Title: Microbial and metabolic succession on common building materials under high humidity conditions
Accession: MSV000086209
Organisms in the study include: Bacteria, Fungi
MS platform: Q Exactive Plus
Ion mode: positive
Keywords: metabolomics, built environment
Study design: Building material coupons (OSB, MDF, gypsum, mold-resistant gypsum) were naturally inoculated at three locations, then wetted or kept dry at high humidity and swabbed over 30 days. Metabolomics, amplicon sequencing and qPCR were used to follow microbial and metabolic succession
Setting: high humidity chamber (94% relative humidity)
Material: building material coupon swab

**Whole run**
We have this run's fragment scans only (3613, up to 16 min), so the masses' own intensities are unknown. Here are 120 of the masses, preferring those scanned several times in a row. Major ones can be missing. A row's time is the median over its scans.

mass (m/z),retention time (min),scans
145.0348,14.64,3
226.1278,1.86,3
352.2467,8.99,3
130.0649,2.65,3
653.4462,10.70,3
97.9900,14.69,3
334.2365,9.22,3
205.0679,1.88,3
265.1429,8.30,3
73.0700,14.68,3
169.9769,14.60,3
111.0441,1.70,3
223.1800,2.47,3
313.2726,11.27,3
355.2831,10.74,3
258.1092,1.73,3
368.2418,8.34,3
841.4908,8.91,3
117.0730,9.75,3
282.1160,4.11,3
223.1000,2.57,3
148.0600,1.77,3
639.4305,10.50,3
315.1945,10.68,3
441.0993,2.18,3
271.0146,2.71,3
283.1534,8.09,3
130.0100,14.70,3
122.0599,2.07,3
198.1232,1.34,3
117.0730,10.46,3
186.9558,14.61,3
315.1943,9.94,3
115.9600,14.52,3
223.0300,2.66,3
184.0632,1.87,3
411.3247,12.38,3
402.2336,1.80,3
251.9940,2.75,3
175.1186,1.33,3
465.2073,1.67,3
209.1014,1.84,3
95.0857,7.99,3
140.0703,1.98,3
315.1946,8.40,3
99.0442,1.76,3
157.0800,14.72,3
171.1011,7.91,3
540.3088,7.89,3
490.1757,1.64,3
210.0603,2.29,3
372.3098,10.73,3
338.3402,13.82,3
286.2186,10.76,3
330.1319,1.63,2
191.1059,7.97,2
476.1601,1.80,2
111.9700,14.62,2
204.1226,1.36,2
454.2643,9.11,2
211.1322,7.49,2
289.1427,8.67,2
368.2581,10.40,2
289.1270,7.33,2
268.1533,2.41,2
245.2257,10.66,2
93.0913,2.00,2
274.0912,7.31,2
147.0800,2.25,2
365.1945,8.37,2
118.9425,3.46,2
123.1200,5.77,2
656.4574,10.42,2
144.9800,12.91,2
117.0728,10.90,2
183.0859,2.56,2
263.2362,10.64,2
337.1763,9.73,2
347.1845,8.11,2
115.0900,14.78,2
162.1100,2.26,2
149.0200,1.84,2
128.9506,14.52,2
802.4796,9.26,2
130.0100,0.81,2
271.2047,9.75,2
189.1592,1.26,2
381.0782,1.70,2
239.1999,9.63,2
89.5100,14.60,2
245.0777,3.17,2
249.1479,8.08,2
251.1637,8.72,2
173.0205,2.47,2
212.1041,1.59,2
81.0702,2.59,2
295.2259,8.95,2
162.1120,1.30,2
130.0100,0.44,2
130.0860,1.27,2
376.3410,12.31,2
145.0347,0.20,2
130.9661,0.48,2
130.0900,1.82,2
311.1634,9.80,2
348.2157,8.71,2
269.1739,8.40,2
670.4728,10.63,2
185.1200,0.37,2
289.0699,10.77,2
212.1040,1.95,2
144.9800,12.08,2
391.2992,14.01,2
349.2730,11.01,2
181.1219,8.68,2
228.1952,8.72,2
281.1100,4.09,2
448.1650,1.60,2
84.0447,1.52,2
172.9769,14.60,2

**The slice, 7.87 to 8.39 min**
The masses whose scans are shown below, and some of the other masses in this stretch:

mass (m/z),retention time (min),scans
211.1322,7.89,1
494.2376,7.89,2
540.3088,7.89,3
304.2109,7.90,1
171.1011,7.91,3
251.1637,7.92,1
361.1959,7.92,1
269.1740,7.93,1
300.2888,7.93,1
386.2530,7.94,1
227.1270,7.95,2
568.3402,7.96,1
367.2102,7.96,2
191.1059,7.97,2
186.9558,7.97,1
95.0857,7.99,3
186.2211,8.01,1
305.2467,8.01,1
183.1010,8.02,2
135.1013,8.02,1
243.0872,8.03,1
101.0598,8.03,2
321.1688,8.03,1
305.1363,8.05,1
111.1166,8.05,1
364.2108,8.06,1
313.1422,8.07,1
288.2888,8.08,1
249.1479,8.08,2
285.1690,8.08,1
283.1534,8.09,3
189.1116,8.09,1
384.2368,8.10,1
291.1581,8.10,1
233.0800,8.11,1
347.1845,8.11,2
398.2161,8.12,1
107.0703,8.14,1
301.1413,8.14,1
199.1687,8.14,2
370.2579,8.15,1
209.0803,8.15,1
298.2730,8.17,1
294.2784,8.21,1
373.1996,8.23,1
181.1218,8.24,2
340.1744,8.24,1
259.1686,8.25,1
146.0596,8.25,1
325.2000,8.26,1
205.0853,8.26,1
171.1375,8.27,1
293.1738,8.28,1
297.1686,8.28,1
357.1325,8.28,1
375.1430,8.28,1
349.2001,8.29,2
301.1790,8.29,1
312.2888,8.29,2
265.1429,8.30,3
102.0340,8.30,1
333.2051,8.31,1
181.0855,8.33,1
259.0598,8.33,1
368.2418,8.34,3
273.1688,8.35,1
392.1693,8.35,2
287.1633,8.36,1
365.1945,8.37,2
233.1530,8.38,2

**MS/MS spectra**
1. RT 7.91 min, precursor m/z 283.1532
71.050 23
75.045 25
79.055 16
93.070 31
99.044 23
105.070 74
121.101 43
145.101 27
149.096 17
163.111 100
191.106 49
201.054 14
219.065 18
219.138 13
Ion C15H23O5+, likely [M+H]+ of C15H22O5; structure open. Estimated probability 0.93.
Peak formulas, by exact mass:
  71.050 = C4H7O+
  75.045 = C3H7O2+
  79.055 = C6H7+
  93.070 = C7H9+
  99.044 = C5H7O2+
  105.070 = C8H9+
  121.101 = C9H13+
  145.101 = C11H13+
  149.096 = C10H13O+
  163.111 = C11H15O+
  191.106 = C12H15O2+
  219.138 = C14H19O2+

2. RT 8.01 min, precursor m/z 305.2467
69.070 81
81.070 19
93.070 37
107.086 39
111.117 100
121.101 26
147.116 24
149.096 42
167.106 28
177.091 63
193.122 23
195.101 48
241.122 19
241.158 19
Ion C20H33O2+, likely [M+H]+ of C20H32O2; structure open. Estimated probability 0.84.
Candidates for C20H32O2 [M+H]+, with the chance of each:
  8(14)-Abietenic acid, CC(C)C1C=C2CCC3C(C)(C(=O)O)CCCC3(C)C2CC1, p=8%
  other, p=92%
Peak formulas, by exact mass:
  69.070 = C5H9+
  81.070 = C6H9+
  93.070 = C7H9+
  107.086 = C8H11+
  111.117 = C8H15+
  121.101 = C9H13+
  147.116 = C11H15+
  149.096 = C10H13O+
  167.106 = C10H15O2+
  177.091 = C11H13O2+
  193.122 = C12H17O2+

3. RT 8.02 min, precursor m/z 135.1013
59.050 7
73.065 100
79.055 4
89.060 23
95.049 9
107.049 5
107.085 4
[M+H]+ of C6H14O3, probably 2-(2-Ethoxyethoxy)ethanol, CCOCCOCCO. Estimated probability 0.80.
Candidates for C6H14O3 [M+H]+, with the chance of each:
  2-(2-Ethoxyethoxy)ethanol, CCOCCOCCO, p=80%
  other, p=20%
Peak formulas, by exact mass:
  59.050 = C3H7O+
  73.065 = C4H9O+ (*CCOCC)
  89.060 = C4H9O2+

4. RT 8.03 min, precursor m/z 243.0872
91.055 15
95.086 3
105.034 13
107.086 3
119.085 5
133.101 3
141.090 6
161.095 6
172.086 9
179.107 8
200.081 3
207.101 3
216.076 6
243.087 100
Best ion formula, uncertain: C12H11N4O2+. Estimated probability 0.68.
Candidates for C12H10N4O2 [M+H]+, with the chance of each:
  lumichrome, Cc1cc2nc3[nH]c(=O)[nH]c(=O)c3nc2cc1C, p=26%
  other, p=74%
Peak formulas, by exact mass:
  91.055 = C7H7+
  105.034 = C7H5O+
  119.085 = C9H11+
  161.095 = C9H11N3+•
  172.086 = C10H10N3+
  200.081 = C11H10N3O+
  243.087 = precursor

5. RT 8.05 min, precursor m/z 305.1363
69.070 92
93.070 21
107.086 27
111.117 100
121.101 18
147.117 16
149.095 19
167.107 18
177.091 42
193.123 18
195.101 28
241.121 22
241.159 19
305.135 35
Appears at about the same time as scan 1, and together they fit one molecule, C15H22O5, as [M+H]+ there and [M+Na]+ here. Without that clue: Ion C17H21O5+, likely [M+H]+ of C17H20O5; structure open. A better scan would help confirm this. Estimated probability 0.77.
Candidates for C17H20O5 [M+H]+, with the chance of each:
  CC1(C(=O)O)CCCC2(C)c3ccc(O)c(O)c3C(=O)CC12 (in silico), p=11%
  other, p=89%
Peak formulas, by exact mass:
  69.070 = C5H9+
  93.070 = C7H9+
  107.086 = C8H11+
  111.117 = C8H15+
  121.101 = C9H13+
  147.117 = C11H15+
  149.095 = C10H13O+
  167.107 = C10H15O2+
  177.091 = C11H13O2+
  193.123 = C12H17O2+
  195.101 = C11H15O3+

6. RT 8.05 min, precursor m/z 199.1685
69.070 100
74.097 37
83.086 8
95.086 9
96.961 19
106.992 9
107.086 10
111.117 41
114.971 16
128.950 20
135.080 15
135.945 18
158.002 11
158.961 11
The ion is C12H23O2+. A better scan would help confirm this. Estimated probability 0.98.
Peak formulas, by exact mass:
  69.070 = C5H9+
  83.086 = C6H11+
  95.086 = C7H11+
  107.086 = C8H11+
  111.117 = C8H15+

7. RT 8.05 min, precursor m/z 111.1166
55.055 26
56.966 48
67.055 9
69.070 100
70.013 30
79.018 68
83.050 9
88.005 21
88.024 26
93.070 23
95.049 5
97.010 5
The ion is C8H15+. A better scan would help confirm this.

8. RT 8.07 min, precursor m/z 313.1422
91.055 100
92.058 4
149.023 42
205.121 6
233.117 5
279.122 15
[M+H]+ of C19H20O4; a weak lead is Benzyl butyl phthalate, CCCCOC(=O)c1ccccc1C(=O)OCc1ccccc1 or something close to it. Estimated probability 0.52. Class: Benzene and substituted derivatives.
Peak formulas, by exact mass:
  91.055 = C7H7+
  149.023 = C8H5O3+
  233.117 = C14H17O3+

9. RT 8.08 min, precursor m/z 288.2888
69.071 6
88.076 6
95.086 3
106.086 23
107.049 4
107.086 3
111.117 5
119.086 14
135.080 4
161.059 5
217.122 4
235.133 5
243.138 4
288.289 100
The ion is C17H38NO2+. Estimated probability 0.92.
Peak formulas, by exact mass:
  69.071 = C5H9+
  88.076 = C4H10NO+
  95.086 = C7H11+
  106.086 = C4H12NO2+
  107.086 = C8H11+
  111.117 = C8H15+
  288.289 = precursor

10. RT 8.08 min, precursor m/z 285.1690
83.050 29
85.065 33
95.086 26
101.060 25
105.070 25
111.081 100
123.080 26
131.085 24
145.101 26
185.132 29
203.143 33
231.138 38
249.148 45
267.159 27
Ion C15H25O5+, likely [M+H]+ of C15H24O5; structure open. Estimated probability 0.84.
Peak formulas, by exact mass:
  83.050 = C5H7O+
  85.065 = C5H9O+
  95.086 = C7H11+
  101.060 = C5H9O2+
  105.070 = C8H9+
  111.081 = C7H11O+
  123.080 = C8H11O+
  131.085 = C10H11+
  145.101 = C11H13+
  185.132 = C14H17+
  203.143 = C14H19O+
  231.138 = C15H19O2+
  249.148 = C15H21O3+
  267.159 = C15H23O4+

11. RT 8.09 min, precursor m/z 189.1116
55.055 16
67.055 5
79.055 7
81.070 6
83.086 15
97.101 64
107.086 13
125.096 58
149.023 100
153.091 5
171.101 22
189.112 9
[M+H]+ of C9H16O4; best candidate, uncertain: Azelaic acid, O=C(O)CCCCCCCC(=O)O. Estimated probability 0.64. Class: Fatty Acyls.
Candidates for C9H16O4 [M+H]+, with the chance of each:
  Azelaic acid, O=C(O)CCCCCCCC(=O)O, p=64%
  other, p=36%
Peak formulas, by exact mass:
  55.055 = C4H7+
  67.055 = C5H7+
  79.055 = C6H7+
  81.070 = C6H9+
  83.086 = C6H11+
  97.101 = C7H13+
  107.086 = C8H11+
  125.096 = C8H13O+
  153.091 = C9H13O2+
  171.101 = C9H15O3+
  189.112 = precursor

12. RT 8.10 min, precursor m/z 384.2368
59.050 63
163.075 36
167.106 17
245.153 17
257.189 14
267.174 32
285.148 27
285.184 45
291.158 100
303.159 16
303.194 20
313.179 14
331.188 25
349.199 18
Ion C20H34NO6+, likely [M+NH4]+ of C20H30O6; structure open. Estimated probability 0.94.
Peak formulas, by exact mass:
  59.050 = C3H7O+
  163.075 = C10H11O2+
  167.106 = C10H15O2+
  257.189 = C18H25O+
  267.174 = C19H23O+
  285.148 = C18H21O3+
  285.184 = C19H25O2+
  291.158 = C17H23O4+
  303.159 = C18H23O4+
  303.194 = C19H27O3+
  313.179 = C20H25O3+

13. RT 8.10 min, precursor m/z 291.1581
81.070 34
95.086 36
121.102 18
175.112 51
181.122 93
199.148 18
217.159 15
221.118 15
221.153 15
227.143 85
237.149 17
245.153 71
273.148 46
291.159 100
The ion is C17H23O4+. Estimated probability 0.98.
Peak formulas, by exact mass:
  81.070 = C6H9+
  95.086 = C7H11+
  121.102 = C9H13+
  175.112 = C12H15O+
  181.122 = C11H17O2+
  199.148 = C15H19+
  217.159 = C15H21O+
  221.118 = C13H17O3+
  221.153 = C14H21O2+
  227.143 = C16H19O+
  237.149 = C14H21O3+
  273.148 = C17H21O3+
  291.159 = precursor

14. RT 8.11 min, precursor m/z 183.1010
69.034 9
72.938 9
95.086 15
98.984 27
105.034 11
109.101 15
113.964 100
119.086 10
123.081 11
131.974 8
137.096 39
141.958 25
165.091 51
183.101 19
Ion C10H15O3+, likely [M+H]+ of C10H14O3; structure open.

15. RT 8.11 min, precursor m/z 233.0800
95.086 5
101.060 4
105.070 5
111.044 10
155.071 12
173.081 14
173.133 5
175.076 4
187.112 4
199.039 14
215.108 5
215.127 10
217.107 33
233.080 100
The ion is C13H13O4+. A better scan would help confirm this.

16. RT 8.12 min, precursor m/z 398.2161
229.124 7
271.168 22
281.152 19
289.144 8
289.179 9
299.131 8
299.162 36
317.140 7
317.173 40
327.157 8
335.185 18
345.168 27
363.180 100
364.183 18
Best ion formula, uncertain: C20H32NO7+. This ion alone may not settle the call.

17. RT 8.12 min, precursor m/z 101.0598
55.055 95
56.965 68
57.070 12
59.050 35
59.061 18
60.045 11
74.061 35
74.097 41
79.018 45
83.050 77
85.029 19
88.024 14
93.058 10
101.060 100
Ion C5H9O2+, likely [M+H]+ of C5H8O2; structure open.

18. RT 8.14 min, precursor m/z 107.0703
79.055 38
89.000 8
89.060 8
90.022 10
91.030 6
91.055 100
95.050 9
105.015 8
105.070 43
The ion is C4H11O3+. A better scan would help confirm this. Some main peaks are unassigned, so the spectrum may be mixed.

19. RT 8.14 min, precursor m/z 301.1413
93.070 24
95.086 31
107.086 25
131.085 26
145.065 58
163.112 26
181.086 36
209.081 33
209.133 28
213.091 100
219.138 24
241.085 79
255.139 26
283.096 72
Best ion formula, uncertain: C18H21O4+. A better scan would help confirm this. Estimated probability 0.77.
Peak formulas, by exact mass:
  93.070 = C7H9+
  95.086 = C7H11+
  107.086 = C8H11+
  131.085 = C10H11+
  145.065 = C10H9O+
  163.112 = C11H15O+
  181.086 = C10H13O3+
  209.081 = C11H13O4+
  209.133 = C16H17+
  213.091 = C14H13O2+
  219.138 = C14H19O2+
  241.085 = C15H13O3+
  255.139 = C17H19O2+

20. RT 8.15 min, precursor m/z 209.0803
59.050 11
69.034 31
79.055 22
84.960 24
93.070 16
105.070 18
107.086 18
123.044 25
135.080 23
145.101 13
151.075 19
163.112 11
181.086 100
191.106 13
The ion is C11H13O4+. Estimated probability 1.00.
Peak formulas, by exact mass:
  59.050 = C3H7O+
  69.034 = C4H5O+
  79.055 = C6H7+
  93.070 = C7H9+
  105.070 = C8H9+
  107.086 = C8H11+
  123.044 = C7H7O2+
  135.080 = C9H11O+
  151.075 = C9H11O2+
  181.086 = C10H13O3+

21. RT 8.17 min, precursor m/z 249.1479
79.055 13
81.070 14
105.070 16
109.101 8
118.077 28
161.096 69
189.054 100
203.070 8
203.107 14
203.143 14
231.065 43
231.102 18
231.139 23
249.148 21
Comes out with scan 10, and together they fit one molecule, C15H24O5, as [M+H]+ there and [M+H-2H2O]+ here. The ion is then C15H21O3+.
Peak formulas, by exact mass:
  79.055 = C6H7+
  81.070 = C6H9+
  105.070 = C8H9+
  109.101 = C8H13+
  118.077 = C9H10+•
  161.096 = C11H13O+
  203.107 = C13H15O2+
  203.143 = C14H19O+
  231.139 = C15H19O2+
  249.148 = precursor

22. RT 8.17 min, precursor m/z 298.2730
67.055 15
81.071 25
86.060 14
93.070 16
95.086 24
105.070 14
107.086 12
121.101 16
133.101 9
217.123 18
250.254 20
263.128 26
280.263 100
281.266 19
The ion is C18H36NO2+. Estimated probability 0.98.
Peak formulas, by exact mass:
  67.055 = C5H7+
  81.071 = C6H9+
  86.060 = C4H8NO+
  93.070 = C7H9+
  95.086 = C7H11+
  105.070 = C8H9+
  107.086 = C8H11+
  121.101 = C9H13+
  133.101 = C10H13+
  250.254 = C17H32N+
  280.263 = C18H34NO+

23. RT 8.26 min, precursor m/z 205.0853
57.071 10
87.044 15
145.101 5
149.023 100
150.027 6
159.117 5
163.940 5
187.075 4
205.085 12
The ion is C12H13O3+. Estimated probability 1.00.
Peak formulas, by exact mass:
  57.071 = C4H9+
  87.044 = C4H7O2+
  149.023 = C8H5O3+
  187.075 = C12H11O2+
  205.085 = precursor

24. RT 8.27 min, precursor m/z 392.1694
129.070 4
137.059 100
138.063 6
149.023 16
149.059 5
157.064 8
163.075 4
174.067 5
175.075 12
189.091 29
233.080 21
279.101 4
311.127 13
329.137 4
C20H22O7, [M+NH4]+: Nortrachelogenin or an isomer (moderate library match). COc1cc(CC2COC(=O)C2(O)Cc2ccc(O)c(OC)c2)ccc1O. Compound class: Lignans, neolignans and related compounds > Furanoid lignans.
Peak formulas, by exact mass:
  129.070 = C10H9+
  137.059 = C8H9O2+
  149.059 = C9H9O2+
  157.064 = C11H9O+
  163.075 = C10H11O2+
  175.075 = C11H11O2+
  189.091 = C12H13O2+
  233.080 = C13H13O4+
  279.101 = C18H15O3+
  311.127 = C19H19O4+

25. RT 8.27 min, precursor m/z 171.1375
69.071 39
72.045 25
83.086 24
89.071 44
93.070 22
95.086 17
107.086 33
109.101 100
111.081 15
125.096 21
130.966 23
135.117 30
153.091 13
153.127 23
Ion C10H19O2+, likely [M+H]+ of C10H18O2; structure open. Estimated probability 0.91.
Peak formulas, by exact mass:
  69.071 = C5H9+
  83.086 = C6H11+
  93.070 = C7H9+
  95.086 = C7H11+
  107.086 = C8H11+
  109.101 = C8H13+
  111.081 = C7H11O+
  125.096 = C8H13O+
  135.117 = C10H15+
  153.127 = C10H17O+

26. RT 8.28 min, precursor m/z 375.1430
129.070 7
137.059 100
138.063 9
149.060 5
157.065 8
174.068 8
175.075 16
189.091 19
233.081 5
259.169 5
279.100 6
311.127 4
Comes out with scan 24, and together they fit one molecule, C20H22O7, as [M+NH4]+ there and [M+H]+ here. [M+H]+ of C20H22O7. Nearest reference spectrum Nortrachelogenin, COc1cc(CC2COC(=O)C2(O)Cc2ccc(O)c(OC)c2)ccc1O; the fit is partial, so an isomer is as likely. Class: Furanoid lignans.
Peak formulas, by exact mass:
  129.070 = C10H9+
  137.059 = C8H9O2+
  149.060 = C9H9O2+
  157.065 = C11H9O+
  175.075 = C11H11O2+
  189.091 = C12H13O2+
  233.081 = C13H13O4+
  311.127 = C19H19O4+

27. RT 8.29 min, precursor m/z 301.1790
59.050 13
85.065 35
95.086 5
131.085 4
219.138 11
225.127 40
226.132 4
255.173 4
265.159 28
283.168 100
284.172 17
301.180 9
The ion is C19H25O3+. Estimated probability 1.00.
Peak formulas, by exact mass:
  59.050 = C3H7O+
  85.065 = C5H9O+
  95.086 = C7H11+
  131.085 = C10H11+
  219.138 = C14H19O2+
  225.127 = C16H17O+
  265.159 = C19H21O+
  283.168 = C19H23O2+
  301.180 = precursor

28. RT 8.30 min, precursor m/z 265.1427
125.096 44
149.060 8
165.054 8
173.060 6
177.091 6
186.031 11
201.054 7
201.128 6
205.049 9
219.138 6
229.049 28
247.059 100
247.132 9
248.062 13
The ion is C15H21O4+. Some main peaks are unassigned, so the spectrum may be mixed.

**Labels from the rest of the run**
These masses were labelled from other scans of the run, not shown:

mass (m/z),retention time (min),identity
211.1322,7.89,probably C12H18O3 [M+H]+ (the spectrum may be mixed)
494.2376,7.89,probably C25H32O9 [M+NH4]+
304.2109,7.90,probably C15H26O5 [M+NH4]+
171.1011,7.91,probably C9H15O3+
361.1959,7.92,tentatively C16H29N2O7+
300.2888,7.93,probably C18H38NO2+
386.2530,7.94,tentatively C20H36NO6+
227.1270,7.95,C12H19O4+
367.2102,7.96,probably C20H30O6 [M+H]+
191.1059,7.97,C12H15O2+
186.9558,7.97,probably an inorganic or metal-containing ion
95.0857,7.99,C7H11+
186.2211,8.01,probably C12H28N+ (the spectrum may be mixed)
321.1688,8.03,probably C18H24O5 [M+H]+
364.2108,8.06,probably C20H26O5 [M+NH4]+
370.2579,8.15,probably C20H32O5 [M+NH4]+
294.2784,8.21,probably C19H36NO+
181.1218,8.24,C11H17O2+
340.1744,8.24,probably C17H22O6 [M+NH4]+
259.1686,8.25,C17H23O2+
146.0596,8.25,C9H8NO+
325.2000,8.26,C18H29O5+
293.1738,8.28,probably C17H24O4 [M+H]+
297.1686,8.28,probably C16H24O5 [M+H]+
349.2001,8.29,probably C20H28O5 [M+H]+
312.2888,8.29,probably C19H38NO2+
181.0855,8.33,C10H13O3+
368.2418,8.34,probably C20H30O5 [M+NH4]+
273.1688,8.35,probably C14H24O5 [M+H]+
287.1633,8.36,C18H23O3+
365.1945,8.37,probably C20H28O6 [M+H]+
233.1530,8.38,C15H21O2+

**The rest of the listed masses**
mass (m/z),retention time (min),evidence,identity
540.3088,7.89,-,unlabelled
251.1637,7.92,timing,probably [M+H-2H2O]+ of the molecule that gives 304.2109 (C15H26O5)
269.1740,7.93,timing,probably [M+H-H2O]+ of the molecule that gives 304.2109 (C15H26O5)
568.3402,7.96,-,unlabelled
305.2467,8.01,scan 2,probably C20H32O2 [M+H]+
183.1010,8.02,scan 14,probably C10H14O3 [M+H]+
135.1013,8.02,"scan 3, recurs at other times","likely 2-(2-Ethoxyethoxy)ethanol, C6H14O3 [M+H]+, usually a lab contaminant (perhaps background, or a peak's tail)"
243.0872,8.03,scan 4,tentatively C12H11N4O2+
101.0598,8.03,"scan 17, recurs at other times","probably C5H8O2 [M+H]+ (perhaps background, or a peak's tail)"
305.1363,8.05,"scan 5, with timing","probably C17H20O5 [M+H]+, though it may just be [M+Na]+ of the molecule that gives 283.1534 (C15H22O5)"
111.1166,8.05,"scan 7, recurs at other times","probably C8H15+ (perhaps background, or a peak's tail)"
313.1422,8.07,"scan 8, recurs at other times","tentatively Benzyl butyl phthalate or an isomer, C19H20O4 [M+H]+, usually a lab contaminant (perhaps background, or a peak's tail)"
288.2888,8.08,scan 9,C17H38NO2+
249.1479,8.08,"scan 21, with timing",probably [M+H-2H2O]+ of the molecule that gives 285.1690 (C15H24O5)
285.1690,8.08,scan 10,probably C15H24O5 [M+H]+
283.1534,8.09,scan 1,probably C15H22O5 [M+H]+
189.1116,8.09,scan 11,"tentatively Azelaic acid, C9H16O4 [M+H]+"
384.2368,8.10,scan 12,probably C20H30O6 [M+NH4]+
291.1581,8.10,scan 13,C17H23O4+
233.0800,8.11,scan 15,probably C13H13O4+
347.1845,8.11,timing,probably [M+H]+ of the molecule that gives 364.2108 (C20H26O5)
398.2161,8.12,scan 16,tentatively C20H32NO7+
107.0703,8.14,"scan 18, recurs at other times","probably C4H11O3+ (the spectrum may be mixed) (perhaps background, or a peak's tail)"
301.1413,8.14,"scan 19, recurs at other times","tentatively C18H21O4+ (perhaps background, or a peak's tail)"
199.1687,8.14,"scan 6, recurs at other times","probably C12H23O2+ (perhaps background, or a peak's tail)"
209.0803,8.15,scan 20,C11H13O4+
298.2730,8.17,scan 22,C18H36NO2+
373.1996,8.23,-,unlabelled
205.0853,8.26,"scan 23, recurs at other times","C12H13O3+ (perhaps background, or a peak's tail)"
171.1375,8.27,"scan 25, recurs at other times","probably C10H18O2 [M+H]+ (perhaps background, or a peak's tail)"
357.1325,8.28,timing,probably [M+H-H2O]+ of the molecule that gives 375.1430 (tentatively Nortrachelogenin or an isomer)
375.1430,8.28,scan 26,"tentatively Nortrachelogenin or an isomer, C20H22O7 [M+H]+"
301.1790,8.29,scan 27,C19H25O3+
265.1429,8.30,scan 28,probably C15H21O4+ (the spectrum may be mixed)
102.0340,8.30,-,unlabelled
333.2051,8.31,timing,probably [M+H-H2O]+ of the molecule that gives 368.2418 (C20H30O5)
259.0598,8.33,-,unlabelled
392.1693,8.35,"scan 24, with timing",probably [M+NH4]+ of the molecule that gives 375.1430 (tentatively Nortrachelogenin or an isomer)

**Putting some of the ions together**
- At 7.90 min, 3 masses probably come from one molecule, C15H26O5: 304.2109 [M+NH4]+, 269.1740 [M+H-H2O]+ and 251.1637 [M+H-2H2O]+.
- At 8.06 min, 2 masses probably come from one molecule, C20H26O5: 364.2108 [M+NH4]+ and 347.1845 [M+H]+.
- At 8.08 min, 2 masses probably come from one molecule, C15H24O5: 285.1690 [M+H]+ and 249.1479 [M+H-2H2O]+.
- At 8.28 min, 3 masses probably come from one molecule, tentatively Nortrachelogenin or an isomer (C20H22O7): 375.1430 [M+H]+, 392.1693 [M+NH4]+ and 357.1325 [M+H-H2O]+.
- At 8.34 min, 2 masses probably come from one molecule, C20H30O5: 368.2418 [M+NH4]+ and 333.2051 [M+H-H2O]+.